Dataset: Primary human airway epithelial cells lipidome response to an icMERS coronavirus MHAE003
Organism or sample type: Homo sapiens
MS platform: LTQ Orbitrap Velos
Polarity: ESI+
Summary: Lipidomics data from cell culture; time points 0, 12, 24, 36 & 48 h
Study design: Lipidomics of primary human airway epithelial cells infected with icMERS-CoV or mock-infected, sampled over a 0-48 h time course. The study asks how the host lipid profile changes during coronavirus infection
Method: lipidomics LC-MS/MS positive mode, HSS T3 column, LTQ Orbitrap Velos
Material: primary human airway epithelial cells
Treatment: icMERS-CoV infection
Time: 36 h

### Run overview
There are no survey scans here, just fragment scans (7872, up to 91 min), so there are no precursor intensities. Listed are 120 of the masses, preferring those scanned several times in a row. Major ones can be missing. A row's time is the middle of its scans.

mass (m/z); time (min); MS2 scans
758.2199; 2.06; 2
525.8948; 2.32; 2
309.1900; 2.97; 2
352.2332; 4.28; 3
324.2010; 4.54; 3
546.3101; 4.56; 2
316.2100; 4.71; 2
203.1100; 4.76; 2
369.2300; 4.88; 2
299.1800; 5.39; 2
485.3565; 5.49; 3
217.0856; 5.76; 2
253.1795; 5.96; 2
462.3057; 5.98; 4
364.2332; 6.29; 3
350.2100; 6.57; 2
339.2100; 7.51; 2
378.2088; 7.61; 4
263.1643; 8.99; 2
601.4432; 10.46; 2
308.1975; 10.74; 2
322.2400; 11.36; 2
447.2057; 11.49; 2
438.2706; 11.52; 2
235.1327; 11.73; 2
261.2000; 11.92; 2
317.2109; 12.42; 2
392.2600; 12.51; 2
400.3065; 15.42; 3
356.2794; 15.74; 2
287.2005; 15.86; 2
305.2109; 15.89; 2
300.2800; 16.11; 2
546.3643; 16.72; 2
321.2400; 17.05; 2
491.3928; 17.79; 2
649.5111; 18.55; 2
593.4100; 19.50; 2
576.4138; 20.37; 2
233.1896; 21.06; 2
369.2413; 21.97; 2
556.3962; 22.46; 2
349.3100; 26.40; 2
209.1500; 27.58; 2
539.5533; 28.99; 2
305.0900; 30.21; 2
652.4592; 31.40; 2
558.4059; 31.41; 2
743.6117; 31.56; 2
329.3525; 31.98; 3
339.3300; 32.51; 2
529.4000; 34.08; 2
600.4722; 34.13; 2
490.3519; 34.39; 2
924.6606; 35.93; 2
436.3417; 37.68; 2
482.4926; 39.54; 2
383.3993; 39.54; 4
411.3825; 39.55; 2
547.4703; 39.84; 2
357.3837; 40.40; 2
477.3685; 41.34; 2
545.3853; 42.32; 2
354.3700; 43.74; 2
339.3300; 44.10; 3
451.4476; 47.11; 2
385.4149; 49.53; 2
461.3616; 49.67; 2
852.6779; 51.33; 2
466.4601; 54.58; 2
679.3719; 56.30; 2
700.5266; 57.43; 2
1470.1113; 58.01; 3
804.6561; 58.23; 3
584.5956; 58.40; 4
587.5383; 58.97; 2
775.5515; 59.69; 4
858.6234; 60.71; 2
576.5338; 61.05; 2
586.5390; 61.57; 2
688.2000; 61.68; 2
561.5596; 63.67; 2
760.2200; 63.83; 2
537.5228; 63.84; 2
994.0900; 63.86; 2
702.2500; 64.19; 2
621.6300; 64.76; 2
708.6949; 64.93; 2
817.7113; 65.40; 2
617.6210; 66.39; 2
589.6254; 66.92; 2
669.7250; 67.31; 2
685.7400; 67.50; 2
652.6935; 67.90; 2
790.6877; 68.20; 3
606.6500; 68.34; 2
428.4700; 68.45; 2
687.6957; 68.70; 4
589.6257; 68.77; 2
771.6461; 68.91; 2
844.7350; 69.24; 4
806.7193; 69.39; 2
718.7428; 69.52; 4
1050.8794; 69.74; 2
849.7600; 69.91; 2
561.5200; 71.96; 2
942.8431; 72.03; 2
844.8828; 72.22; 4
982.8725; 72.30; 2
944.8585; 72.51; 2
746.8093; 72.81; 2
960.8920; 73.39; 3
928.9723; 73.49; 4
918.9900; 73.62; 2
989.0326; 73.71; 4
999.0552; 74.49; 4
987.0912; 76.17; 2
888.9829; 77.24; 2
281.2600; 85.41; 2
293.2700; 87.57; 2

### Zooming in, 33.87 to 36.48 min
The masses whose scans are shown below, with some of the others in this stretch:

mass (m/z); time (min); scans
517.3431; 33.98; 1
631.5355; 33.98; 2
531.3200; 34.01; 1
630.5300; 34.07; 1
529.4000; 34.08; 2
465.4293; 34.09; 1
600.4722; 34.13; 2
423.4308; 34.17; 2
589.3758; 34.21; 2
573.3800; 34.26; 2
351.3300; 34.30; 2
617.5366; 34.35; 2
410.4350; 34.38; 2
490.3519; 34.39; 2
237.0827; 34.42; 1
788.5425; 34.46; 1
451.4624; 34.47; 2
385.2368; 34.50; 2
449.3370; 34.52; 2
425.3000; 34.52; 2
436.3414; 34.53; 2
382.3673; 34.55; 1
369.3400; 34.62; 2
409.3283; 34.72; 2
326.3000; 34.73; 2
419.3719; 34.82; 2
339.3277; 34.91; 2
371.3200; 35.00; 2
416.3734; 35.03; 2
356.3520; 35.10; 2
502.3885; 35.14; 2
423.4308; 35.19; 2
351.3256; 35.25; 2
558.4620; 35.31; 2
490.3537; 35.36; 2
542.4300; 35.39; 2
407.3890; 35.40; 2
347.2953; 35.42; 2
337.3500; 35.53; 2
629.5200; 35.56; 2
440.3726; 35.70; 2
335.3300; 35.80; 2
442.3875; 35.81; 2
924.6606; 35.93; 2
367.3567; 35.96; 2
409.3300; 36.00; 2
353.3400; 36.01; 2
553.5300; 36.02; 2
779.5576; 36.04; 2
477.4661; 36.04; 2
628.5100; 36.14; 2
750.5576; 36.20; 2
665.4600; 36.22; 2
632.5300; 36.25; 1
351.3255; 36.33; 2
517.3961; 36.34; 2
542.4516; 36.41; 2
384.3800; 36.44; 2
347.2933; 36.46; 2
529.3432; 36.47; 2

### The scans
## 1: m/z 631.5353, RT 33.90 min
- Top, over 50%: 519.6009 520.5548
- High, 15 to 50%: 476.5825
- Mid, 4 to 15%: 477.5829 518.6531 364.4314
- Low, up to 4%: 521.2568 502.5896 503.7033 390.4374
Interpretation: Reads as inorganic or metal-containing ion. A better scan would help confirm this.

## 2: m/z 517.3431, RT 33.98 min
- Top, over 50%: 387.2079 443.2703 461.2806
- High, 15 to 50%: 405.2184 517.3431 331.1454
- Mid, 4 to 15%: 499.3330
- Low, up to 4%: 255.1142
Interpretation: Losses from the precursor: C4H8 to 461.2806. Tentative formulas, best first: C31H50O4P+, score 0.45; C33H45N2O3+, score 0.12. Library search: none.

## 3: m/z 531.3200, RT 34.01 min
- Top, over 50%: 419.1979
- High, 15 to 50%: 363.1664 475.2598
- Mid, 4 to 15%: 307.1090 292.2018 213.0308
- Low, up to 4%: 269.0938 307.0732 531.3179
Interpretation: Tentative composition C31H48O5P+.
Assigned peaks:
531.3179 precursor
475.2598 C27H40O5P+ loss of C4H8
419.1979 C23H32O5P+
307.1090 C16H20O4P+
213.0308 C9H10O4P+

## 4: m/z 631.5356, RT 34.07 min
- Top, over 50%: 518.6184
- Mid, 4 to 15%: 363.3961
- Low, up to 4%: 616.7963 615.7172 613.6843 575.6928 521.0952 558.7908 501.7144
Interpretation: Reads as inorganic or metal-containing ion. A better scan would help confirm this.

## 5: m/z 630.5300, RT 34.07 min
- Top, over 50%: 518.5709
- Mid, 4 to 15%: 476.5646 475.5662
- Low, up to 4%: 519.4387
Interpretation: Reads as inorganic or metal-containing ion. A better scan would help confirm this.

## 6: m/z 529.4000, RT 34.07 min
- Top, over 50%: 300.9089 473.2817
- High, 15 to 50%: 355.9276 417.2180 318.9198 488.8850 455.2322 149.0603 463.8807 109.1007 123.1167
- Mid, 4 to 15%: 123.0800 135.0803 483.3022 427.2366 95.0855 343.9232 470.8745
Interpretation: Tentative composition C32H53N2O4+. Another ion of the same compound would help confirm this. Some main peaks are unassigned, so the spectrum may be mixed.

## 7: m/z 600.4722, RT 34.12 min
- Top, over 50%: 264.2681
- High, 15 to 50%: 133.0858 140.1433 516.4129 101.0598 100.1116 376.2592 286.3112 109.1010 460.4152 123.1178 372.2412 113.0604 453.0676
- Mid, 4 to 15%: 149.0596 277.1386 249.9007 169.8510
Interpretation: Tentatively the lipid CerP 34:1;O2 (C34H68NO6P, [M+H-H2O]+). A better scan would help confirm this.
Assigned peaks:
460.4152 C30H54NO2+
376.2592 C19H39NO4P+
286.3112 C18H40NO+
264.2681 C18H34N+
149.0596 C9H9O2+
140.1433 C9H18N+
123.1178 C9H15+
113.0604 C6H9O2+
109.1010 C8H13+
101.0598 C5H9O2+
100.1116 C6H14N+

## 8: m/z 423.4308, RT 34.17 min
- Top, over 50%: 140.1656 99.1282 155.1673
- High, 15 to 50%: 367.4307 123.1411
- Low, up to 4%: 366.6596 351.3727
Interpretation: Tentative composition C27H55N2O+. A better scan would help confirm this. Some main peaks are unassigned, so the spectrum may be mixed.

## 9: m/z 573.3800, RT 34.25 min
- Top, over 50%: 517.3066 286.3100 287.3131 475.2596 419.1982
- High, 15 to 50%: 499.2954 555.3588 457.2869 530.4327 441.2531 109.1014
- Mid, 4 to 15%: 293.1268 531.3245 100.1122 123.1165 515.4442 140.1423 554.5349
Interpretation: Low-mass fragments fit 140.1423 C9H18N+, 123.1165 C9H15+, 109.1014 C8H13+, 100.1122 C6H14N+. Formula: undetermined. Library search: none.

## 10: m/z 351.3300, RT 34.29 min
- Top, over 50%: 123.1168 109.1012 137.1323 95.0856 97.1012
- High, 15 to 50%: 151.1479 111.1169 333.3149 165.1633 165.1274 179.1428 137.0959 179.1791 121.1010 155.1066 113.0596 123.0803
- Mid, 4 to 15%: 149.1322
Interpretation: Low-mass fragments fit 151.1479 C11H19+, 149.1322 C11H17+, 137.1323 C10H17+, 123.1168 C9H15+, 121.1010 C9H13+, 111.1169 C8H15+, 109.1012 C8H13+, 97.1012 C7H13+, 95.0856 C7H11+. Formula: undetermined. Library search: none.

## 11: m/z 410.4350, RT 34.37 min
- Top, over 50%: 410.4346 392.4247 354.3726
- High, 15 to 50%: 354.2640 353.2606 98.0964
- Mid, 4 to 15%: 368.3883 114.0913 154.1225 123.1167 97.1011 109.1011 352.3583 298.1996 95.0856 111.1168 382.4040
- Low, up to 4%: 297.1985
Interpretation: Ion C27H56NO+, likely [M+H]+ of C27H55NO; structure open.
Assigned peaks:
410.4346 precursor
392.4247 C27H54N+ loss of H2O
382.4040 C25H52NO+ loss of C2H4
368.3883 C24H50NO+ loss of C3H6
354.3726 C23H48NO+ loss of C4H8
352.3583 C23H46NO+ loss of C4H10
123.1167 C9H15+
114.0913 C6H12NO+
111.1168 C8H15+
109.1011 C8H13+
98.0964 C6H12N+
97.1011 C7H13+
95.0856 C7H11+

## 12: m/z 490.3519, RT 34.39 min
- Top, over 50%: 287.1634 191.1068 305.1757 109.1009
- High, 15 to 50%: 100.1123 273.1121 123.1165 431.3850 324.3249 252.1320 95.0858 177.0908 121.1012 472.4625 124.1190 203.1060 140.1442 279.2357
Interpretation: Tentative composition C29H48NO5+.
Assigned peaks:
324.3249 C21H42NO+
305.1757 C18H25O4+
287.1634 C18H23O3+
203.1060 C13H15O2+
191.1068 C12H15O2+
177.0908 C11H13O2+
140.1442 C9H18N+
123.1165 C9H15+
121.1012 C9H13+
109.1009 C8H13+
100.1123 C6H14N+
95.0858 C7H11+

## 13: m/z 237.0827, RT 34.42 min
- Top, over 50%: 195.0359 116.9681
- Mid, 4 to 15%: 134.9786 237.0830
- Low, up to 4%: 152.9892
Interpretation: Reads as inorganic or metal-containing ion.

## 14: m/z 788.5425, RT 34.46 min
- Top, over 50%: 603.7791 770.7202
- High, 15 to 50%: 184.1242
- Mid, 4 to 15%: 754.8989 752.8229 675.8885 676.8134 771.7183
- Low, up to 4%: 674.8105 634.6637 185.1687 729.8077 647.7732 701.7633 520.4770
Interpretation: Tentative composition C42H79NO10P+. Some main peaks are unassigned, so the spectrum may be mixed.

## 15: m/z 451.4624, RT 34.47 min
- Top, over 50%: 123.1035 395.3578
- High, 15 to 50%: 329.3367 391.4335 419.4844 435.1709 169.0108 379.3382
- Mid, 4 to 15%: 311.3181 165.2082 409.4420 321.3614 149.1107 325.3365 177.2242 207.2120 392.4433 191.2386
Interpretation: Composition C29H59N2O+; not identified further. A better scan would help confirm this.

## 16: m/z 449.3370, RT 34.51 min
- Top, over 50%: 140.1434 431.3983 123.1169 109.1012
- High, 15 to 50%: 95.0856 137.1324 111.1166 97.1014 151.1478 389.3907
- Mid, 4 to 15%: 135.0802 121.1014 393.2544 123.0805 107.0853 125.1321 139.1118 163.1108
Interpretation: Low-mass fragments fit 151.1478 C11H19+, 140.1434 C9H18N+, 137.1324 C10H17+, 125.1321 C9H17+, 123.1169 C9H15+, 121.1014 C9H13+, 111.1166 C8H15+, 109.1012 C8H13+, 107.0853 C8H11+, 97.1014 C7H13+, 95.0856 C7H11+. Formula: undetermined. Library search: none.

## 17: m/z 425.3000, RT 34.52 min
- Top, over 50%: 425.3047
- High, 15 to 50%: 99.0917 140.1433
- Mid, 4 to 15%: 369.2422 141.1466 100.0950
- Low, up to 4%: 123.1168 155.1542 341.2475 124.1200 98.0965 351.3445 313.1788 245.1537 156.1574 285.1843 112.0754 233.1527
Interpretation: Low-mass fragments fit 155.1542 C9H19N2+, 140.1433 C9H18N+, 123.1168 C9H15+, 99.0917 C5H11N2+, 98.0965 C6H12N+. Formula: undetermined. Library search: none.

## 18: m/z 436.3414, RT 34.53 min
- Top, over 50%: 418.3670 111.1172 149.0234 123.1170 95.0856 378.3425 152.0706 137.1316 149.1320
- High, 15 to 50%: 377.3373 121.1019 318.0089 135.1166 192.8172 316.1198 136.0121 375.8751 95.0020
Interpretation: Tentative composition C26H46NO4+.
Assigned peaks:
152.0706 C8H10NO2+
149.1320 C11H17+
149.0234 C8H5O3+
137.1316 C10H17+
135.1166 C10H15+
123.1170 C9H15+
121.1019 C9H13+
111.1172 C8H15+
95.0856 C7H11+

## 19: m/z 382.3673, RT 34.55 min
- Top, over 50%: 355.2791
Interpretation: Tentative composition C24H48NO2+. Some main peaks are unassigned, so the spectrum may be mixed.

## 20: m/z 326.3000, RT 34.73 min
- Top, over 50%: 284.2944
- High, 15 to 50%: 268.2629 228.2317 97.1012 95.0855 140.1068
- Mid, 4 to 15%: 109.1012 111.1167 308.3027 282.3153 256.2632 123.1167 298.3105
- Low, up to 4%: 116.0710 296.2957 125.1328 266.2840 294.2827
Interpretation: Low-mass fragments fit 123.1167 C9H15+, 111.1167 C8H15+, 109.1012 C8H13+, 97.1012 C7H13+, 95.0855 C7H11+. Formula: undetermined. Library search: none.

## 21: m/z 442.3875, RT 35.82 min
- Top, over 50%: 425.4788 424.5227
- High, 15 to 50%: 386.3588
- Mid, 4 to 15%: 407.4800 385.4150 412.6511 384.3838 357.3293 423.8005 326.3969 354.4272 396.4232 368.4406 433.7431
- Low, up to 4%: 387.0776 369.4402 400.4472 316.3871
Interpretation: Tentative composition C26H52NO4+. Some main peaks are unassigned, so the spectrum may be mixed.

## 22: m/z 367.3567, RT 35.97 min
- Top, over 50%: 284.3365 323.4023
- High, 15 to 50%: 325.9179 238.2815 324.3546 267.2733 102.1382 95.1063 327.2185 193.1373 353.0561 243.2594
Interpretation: Tentative composition C24H47O2+. Some main peaks are unassigned, so the spectrum may be mixed.

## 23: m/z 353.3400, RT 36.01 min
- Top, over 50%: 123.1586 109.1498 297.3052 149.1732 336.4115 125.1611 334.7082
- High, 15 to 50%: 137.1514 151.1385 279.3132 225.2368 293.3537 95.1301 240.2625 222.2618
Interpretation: Composition C23H45O2+; not identified further. A better scan would help confirm this. Some main peaks are unassigned, so the spectrum may be mixed.

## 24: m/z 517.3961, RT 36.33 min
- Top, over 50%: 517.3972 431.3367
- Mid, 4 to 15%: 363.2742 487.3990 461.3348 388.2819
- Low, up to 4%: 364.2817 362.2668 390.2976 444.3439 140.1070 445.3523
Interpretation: Tentative formulas, best first: C26H53N4O6+, score 0.14. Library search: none.

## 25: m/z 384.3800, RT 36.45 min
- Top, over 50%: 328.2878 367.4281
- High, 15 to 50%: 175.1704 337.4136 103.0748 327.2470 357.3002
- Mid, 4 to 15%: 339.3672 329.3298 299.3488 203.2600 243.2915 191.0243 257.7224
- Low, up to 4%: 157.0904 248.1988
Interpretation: Tentative composition C24H50NO2+. A better scan would help confirm this. Some main peaks are unassigned, so the spectrum may be mixed.

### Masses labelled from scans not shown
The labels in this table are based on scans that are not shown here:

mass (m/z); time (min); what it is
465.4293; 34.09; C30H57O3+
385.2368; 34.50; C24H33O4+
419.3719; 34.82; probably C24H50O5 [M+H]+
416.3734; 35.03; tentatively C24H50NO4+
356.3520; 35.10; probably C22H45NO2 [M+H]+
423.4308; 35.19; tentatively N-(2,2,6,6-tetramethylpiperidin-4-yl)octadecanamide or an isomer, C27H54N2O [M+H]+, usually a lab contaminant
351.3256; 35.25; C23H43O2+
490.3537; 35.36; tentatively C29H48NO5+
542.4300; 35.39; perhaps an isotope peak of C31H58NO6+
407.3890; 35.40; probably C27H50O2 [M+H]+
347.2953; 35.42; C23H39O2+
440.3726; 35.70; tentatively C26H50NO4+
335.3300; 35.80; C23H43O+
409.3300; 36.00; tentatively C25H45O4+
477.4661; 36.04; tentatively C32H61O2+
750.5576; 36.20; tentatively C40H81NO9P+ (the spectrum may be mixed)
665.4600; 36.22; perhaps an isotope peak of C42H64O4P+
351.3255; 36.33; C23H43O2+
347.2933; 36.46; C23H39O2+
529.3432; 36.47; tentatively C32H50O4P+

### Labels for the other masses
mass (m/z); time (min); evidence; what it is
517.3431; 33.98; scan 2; not assigned
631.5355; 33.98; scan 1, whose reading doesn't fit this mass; not assigned
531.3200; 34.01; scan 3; tentatively C31H48O5P+
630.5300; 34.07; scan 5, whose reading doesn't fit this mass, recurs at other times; not assigned (perhaps background, or a peak's tail)
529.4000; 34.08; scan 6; tentatively C32H53N2O4+ (the spectrum may be mixed)
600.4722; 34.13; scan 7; tentatively CerP 34:1;O2, C34H68NO6P [M+H-H2O]+
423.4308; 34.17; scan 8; tentatively C27H55N2O+ (the spectrum may be mixed)
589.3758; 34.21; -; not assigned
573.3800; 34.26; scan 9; not assigned
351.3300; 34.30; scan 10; not assigned
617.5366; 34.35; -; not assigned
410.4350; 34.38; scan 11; probably C27H55NO [M+H]+
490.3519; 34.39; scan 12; tentatively C29H48NO5+
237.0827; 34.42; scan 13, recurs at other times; probably an inorganic or metal-containing ion (perhaps background, or a peak's tail)
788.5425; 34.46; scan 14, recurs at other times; tentatively C42H79NO10P+ (the spectrum may be mixed) (perhaps background, or a peak's tail)
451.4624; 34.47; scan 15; probably C29H59N2O+
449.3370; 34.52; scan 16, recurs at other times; not assigned (perhaps background, or a peak's tail)
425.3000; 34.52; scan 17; not assigned
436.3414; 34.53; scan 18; tentatively C26H46NO4+
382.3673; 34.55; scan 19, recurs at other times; tentatively C24H48NO2+ (the spectrum may be mixed) (perhaps background, or a peak's tail)
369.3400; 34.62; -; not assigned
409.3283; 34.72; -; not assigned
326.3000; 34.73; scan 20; not assigned
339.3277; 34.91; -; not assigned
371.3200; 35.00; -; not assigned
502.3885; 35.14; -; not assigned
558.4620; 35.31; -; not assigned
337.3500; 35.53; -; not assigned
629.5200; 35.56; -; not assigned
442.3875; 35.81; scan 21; tentatively C26H52NO4+ (the spectrum may be mixed)
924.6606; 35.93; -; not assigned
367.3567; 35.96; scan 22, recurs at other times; tentatively C24H47O2+ (the spectrum may be mixed) (perhaps background, or a peak's tail)
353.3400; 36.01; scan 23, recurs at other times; probably C23H45O2+ (the spectrum may be mixed) (perhaps background, or a peak's tail)
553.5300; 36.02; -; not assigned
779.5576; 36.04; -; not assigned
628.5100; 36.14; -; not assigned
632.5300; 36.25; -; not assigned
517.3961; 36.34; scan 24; not assigned
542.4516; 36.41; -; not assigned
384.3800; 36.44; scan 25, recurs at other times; tentatively C24H50NO2+ (the spectrum may be mixed) (perhaps background, or a peak's tail)